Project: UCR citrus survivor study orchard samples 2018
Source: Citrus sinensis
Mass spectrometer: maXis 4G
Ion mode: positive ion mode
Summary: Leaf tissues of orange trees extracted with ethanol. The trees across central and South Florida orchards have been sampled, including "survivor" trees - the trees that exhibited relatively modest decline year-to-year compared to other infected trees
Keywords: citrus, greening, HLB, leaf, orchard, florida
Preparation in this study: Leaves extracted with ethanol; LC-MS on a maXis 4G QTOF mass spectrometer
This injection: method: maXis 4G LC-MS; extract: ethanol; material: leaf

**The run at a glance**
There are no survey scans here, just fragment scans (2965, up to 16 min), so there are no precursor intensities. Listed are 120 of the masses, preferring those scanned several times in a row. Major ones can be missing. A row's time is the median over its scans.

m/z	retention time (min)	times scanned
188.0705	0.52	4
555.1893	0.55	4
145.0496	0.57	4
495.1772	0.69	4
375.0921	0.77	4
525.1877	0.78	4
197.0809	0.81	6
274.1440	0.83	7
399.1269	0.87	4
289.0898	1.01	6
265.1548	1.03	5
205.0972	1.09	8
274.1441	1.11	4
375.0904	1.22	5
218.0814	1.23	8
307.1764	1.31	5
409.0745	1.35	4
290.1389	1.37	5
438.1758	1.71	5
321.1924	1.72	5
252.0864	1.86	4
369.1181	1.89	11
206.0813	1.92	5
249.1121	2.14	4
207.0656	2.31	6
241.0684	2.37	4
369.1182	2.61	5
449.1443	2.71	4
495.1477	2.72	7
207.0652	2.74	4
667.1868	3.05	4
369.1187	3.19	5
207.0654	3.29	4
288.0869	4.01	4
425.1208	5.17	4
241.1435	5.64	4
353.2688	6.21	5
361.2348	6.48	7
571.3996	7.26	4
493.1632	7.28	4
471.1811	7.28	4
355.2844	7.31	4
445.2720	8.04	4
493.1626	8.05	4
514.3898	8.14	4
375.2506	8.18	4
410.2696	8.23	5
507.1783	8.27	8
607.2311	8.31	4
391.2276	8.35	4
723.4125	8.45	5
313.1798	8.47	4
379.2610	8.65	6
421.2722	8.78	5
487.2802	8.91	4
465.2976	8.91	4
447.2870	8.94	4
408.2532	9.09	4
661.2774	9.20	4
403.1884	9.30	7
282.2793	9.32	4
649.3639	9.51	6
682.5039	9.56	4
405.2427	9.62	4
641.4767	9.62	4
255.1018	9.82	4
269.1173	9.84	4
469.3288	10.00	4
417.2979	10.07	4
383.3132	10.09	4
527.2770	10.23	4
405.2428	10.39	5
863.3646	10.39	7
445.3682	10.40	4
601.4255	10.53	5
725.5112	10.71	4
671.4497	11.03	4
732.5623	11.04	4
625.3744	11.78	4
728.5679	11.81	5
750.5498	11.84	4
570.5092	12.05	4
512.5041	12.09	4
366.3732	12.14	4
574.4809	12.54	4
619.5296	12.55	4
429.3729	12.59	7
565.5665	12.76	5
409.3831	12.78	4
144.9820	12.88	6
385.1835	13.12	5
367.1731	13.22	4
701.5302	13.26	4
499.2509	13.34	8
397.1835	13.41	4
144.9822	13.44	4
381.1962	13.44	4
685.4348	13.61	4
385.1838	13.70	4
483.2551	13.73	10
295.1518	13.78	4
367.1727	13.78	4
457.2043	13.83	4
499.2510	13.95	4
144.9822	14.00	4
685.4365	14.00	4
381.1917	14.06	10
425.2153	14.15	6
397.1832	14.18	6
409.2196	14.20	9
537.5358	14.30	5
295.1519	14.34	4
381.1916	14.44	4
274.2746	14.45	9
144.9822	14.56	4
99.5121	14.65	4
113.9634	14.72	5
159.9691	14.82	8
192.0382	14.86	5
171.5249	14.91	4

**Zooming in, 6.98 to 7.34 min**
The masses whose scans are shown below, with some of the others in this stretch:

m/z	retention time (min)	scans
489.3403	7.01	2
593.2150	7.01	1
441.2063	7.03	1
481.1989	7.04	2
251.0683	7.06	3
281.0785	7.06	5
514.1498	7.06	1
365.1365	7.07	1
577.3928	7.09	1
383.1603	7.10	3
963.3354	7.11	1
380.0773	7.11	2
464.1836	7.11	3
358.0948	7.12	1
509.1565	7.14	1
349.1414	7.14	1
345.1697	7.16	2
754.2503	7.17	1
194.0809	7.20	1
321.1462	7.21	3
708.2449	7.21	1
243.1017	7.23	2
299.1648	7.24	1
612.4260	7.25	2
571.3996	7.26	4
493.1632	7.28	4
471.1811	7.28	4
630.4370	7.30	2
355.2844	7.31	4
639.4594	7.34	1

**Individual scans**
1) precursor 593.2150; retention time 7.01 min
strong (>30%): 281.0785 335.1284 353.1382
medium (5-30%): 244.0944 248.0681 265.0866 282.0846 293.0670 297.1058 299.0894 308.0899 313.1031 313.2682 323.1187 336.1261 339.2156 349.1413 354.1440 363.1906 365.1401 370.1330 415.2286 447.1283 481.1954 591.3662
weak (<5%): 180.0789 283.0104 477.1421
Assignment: Likely formula C34H34O8 ([M+Na]+, ion C34H34NaO8+). A better scan would help confirm this. Estimated probability 0.86.
Assigned peaks:
265.0866 C17H13O3+
281.0785 C15H14NaO4+
299.0894 C15H16NaO5+
335.1284 C21H19O4+
349.1413 C20H22NaO4+
353.1382 C21H21O5+
370.1330 C26H19NaO+•

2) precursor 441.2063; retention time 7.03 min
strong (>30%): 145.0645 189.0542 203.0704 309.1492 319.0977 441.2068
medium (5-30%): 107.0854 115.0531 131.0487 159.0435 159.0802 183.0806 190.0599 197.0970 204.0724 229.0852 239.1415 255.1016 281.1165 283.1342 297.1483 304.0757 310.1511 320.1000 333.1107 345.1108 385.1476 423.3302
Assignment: Likely calcium adduct ion: CaC17H39NO7S+. Estimated probability 0.61.

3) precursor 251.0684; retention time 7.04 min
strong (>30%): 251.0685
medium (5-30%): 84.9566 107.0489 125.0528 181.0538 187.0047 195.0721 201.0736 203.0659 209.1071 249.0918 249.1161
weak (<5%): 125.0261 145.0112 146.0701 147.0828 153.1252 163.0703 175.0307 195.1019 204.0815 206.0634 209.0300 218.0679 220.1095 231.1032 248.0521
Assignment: Mass differences fit CH4S to 203.0659. Small ions: 107.0489 C7H7O+.

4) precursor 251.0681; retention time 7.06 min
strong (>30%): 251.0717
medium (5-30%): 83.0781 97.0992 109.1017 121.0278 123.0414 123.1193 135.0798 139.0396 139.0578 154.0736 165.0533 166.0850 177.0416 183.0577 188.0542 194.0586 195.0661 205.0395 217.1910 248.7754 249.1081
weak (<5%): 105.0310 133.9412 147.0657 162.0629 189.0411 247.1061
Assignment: Small ions: 121.0278 C7H5O2+.

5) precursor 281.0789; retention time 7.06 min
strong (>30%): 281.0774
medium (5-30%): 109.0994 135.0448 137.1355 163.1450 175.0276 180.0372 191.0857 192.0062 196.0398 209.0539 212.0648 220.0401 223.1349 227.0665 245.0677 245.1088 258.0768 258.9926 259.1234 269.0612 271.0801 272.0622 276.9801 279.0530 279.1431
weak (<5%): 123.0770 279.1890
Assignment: Tentative composition C15H14NaO4+. A better scan would help confirm this.

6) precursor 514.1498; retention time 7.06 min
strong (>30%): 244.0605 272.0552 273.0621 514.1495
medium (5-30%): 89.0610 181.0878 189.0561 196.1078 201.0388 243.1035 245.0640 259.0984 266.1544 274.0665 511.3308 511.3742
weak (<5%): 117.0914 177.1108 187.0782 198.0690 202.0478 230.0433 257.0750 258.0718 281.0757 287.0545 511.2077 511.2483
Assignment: Tentative composition C29H24NO8+. Estimated probability 0.61.
Assigned peaks:
181.0878 C13H11N+•
201.0388 C8H9O6+
243.1035 C18H13N+•
244.0605 C13H10NO4+
259.0984 C18H13NO+•
272.0552 C14H10NO5+
273.0621 C14H11NO5+•
287.0545 C15H11O6+
514.1495 precursor
Possible structures for C29H23NO8 [M+H]+ (probability):
COc1ccc2ccc(=O)oc2c1C=CC1(C)COc2c(ccc3c(=O)c4c(O)cc(O)cc4n(C)c23)O1 (in silico): 12%
other: 88%

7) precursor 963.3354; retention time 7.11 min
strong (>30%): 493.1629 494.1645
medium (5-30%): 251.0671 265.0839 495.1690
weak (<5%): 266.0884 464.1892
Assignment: Likely formula C29H26O6 ([2M+Na]+, ion C58H52NaO12+). This ion alone may not settle the call. Estimated probability 0.70.
Assigned peaks:
251.0671 C14H12NaO3+
265.0839 C15H14NaO3+

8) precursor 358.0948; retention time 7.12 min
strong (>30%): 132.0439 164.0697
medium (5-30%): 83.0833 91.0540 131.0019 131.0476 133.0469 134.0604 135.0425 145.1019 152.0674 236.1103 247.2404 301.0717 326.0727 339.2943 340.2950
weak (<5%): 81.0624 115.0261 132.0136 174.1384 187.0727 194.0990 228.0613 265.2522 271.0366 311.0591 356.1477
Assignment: Tentative composition C18H17ClN3O3+. Estimated probability 0.61.
Assigned peaks:
91.0540 C7H7+
131.0476 C7H5N3+•
132.0439 C8H6NO+
134.0604 C8H8NO+
145.1019 C11H13+
164.0697 C9H10NO2+
Possible structures for C18H16ClN3O3 [M+H]+ (probability):
COC(=O)Nc1ccccc1COc1ccn(-c2ccc(Cl)cc2)n1: 38%
other: 62%

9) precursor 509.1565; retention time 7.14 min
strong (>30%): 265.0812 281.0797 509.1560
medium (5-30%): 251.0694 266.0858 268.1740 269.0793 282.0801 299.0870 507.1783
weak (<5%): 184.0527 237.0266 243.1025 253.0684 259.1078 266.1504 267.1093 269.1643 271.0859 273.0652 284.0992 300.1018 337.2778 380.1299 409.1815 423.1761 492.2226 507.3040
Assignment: Ion formula C29H26NaO7+; adduct and structure open. A better scan would help confirm this.

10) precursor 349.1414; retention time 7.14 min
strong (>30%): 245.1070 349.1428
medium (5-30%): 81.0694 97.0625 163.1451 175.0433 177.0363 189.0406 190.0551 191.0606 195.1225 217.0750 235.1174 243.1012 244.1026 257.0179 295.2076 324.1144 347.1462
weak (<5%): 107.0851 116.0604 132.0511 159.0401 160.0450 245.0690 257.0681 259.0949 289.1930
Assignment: Small ions: 107.0851 C8H11+, 81.0694 C6H9+.

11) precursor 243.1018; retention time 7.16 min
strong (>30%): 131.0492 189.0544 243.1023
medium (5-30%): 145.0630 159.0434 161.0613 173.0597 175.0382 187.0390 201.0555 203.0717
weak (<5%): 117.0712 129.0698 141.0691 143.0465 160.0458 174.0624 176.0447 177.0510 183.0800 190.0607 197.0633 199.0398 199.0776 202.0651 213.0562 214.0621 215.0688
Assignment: Ion formula C15H15O3+; adduct and structure open. Estimated probability 1.00. Class: Coumarins and derivatives.
Assigned peaks:
129.0698 C10H9+
131.0492 C9H7O+
159.0434 C10H7O2+
173.0597 C11H9O2+
175.0382 C10H7O3+
187.0390 C11H7O3+
189.0544 C11H9O3+
199.0398 C12H7O3+
243.1023 precursor

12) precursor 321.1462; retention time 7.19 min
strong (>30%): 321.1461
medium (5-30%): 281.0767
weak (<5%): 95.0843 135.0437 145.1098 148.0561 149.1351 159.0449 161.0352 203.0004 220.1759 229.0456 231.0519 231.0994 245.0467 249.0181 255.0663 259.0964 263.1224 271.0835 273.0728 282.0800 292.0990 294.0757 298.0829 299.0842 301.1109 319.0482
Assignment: Ion formula C19H22NaO3+; adduct and structure open. This ion alone may not settle the call.

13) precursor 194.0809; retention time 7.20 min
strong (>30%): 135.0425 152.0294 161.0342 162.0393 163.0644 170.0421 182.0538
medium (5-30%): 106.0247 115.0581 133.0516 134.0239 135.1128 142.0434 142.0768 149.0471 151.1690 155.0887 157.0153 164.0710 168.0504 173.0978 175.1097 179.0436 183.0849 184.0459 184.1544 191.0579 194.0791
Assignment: Tentative composition C10H12NO3+. Some main peaks are unassigned, so the spectrum may be mixed.

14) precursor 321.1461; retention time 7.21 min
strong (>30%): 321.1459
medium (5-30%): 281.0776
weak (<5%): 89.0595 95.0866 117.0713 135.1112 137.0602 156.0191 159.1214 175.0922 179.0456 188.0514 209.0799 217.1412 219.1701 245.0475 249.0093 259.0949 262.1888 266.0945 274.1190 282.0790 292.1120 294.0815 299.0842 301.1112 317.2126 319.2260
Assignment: Ion formula C19H22NaO3+; adduct and structure open. This ion alone may not settle the call.

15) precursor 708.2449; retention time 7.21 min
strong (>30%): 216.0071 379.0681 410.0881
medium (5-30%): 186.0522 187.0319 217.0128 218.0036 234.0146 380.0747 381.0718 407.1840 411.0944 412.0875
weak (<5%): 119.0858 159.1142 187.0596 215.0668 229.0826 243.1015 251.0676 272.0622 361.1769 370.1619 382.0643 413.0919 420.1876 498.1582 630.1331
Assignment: Unknown.

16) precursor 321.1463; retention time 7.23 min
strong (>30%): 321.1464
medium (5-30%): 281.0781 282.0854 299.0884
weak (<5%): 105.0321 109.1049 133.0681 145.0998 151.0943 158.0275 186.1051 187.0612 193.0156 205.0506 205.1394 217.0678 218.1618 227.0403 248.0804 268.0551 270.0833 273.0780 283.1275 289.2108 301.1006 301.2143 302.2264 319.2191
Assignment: Ion formula C19H22NaO3+; adduct and structure open. This ion alone may not settle the call.

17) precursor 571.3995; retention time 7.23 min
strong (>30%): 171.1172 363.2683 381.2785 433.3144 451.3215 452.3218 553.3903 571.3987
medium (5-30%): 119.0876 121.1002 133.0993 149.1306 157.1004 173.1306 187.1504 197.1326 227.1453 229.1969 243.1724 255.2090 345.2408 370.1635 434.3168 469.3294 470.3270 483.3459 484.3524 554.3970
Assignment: Ion formula C35H55O6+; adduct and structure open.

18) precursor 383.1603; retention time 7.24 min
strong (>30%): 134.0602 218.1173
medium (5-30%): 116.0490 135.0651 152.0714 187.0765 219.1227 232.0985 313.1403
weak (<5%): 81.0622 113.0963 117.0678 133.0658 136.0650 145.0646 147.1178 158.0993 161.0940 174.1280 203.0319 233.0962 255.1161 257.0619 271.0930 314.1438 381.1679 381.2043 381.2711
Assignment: Likely formula C21H22N2O5 ([M+H]+, ion C21H23N2O5+). Estimated probability 0.92.
Assigned peaks:
116.0490 C8H6N+
134.0602 C8H8NO+
145.0646 C10H9O+
152.0714 C8H10NO2+
218.1173 C13H16NO2+

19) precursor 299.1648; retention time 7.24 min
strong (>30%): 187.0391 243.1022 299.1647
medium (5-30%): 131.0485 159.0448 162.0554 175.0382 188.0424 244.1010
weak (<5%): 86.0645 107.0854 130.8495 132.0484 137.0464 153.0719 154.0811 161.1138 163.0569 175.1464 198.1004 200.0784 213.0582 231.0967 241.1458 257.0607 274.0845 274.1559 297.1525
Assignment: Likely formula C19H22O3 ([M+H]+, ion C19H23O3+). A better scan would help confirm this. Estimated probability 0.86.
Assigned peaks:
107.0854 C8H11+
131.0485 C9H7O+
159.0448 C10H7O2+
175.0382 C10H7O3+
187.0391 C11H7O3+
243.1022 C15H15O3+
299.1647 precursor
Possible structures for C19H22O3 [M+H]+ (probability):
7-hydroxy-6,8-bis(3-methylbut-2-enyl)chromen-2-one, CC(C)=CCc1cc2ccc(=O)oc2c(CC=C(C)C)c1O: 11%
Balsamiferone, CC(C)=CCc1cc2cc(CC=C(C)C)c(=O)oc2cc1O: 7%
4-(3-methylbut-2-enoxy)-3-(3-methylbut-2-enyl)chromen-2-one, CC(C)=CCOc1c(CC=C(C)C)c(=O)oc2ccccc12: 3%
other: 79%

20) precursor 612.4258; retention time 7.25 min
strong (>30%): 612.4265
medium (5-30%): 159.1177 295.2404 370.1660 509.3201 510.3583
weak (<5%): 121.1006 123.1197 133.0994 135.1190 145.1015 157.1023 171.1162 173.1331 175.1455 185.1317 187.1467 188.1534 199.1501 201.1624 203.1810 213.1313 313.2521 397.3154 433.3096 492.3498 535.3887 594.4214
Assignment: Ion formula C37H58NO6+; adduct and structure open.

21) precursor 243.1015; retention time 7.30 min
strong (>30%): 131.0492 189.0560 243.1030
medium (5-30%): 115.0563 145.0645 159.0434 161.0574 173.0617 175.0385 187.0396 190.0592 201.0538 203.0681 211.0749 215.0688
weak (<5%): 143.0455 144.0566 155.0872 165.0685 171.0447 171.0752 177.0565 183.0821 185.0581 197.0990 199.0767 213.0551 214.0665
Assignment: Mass differences fit C3H6 to 201.0538, C4H8 to 187.0396, C5H8 to 175.0385.

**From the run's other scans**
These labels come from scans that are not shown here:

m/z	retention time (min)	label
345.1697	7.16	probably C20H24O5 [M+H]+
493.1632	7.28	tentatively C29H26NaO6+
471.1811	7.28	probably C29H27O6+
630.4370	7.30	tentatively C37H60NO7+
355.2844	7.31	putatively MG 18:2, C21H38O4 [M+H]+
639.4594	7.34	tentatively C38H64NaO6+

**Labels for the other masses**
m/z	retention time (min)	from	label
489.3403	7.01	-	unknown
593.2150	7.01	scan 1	probably C34H34O8 [M+Na]+
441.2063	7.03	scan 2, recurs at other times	probably a calcium adduct ion (perhaps background, or a peak's tail)
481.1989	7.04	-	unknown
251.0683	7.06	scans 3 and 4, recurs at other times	unknown (perhaps background, or a peak's tail)
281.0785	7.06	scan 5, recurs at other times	tentatively C15H14NaO4+ (perhaps background, or a peak's tail)
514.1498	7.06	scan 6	tentatively C29H24NO8+
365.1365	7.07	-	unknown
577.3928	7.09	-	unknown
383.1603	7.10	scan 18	probably C21H22N2O5 [M+H]+
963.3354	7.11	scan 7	probably C29H26O6 [2M+Na]+
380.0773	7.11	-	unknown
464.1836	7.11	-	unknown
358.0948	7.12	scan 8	tentatively C18H17ClN3O3+
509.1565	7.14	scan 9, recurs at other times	probably C29H26NaO7+ (perhaps background, or a peak's tail)
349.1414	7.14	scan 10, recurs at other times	unknown (perhaps background, or a peak's tail)
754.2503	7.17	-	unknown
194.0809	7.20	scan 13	tentatively C10H12NO3+ (the spectrum may be mixed)
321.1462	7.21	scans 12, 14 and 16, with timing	probably [M+Na]+ of the molecule that gives 299.1648 (C19H22O3)
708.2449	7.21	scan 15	unknown
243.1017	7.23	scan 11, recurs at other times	C15H15O3+ (perhaps background, or a peak's tail)
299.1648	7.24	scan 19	probably C19H22O3 [M+H]+
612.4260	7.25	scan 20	probably C37H58NO6+
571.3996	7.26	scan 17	probably C35H55O6+

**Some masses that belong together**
- At 7.24 min, 2 masses probably come from one molecule, C19H22O3: 299.1648 [M+H]+ and 321.1462 [M+Na]+.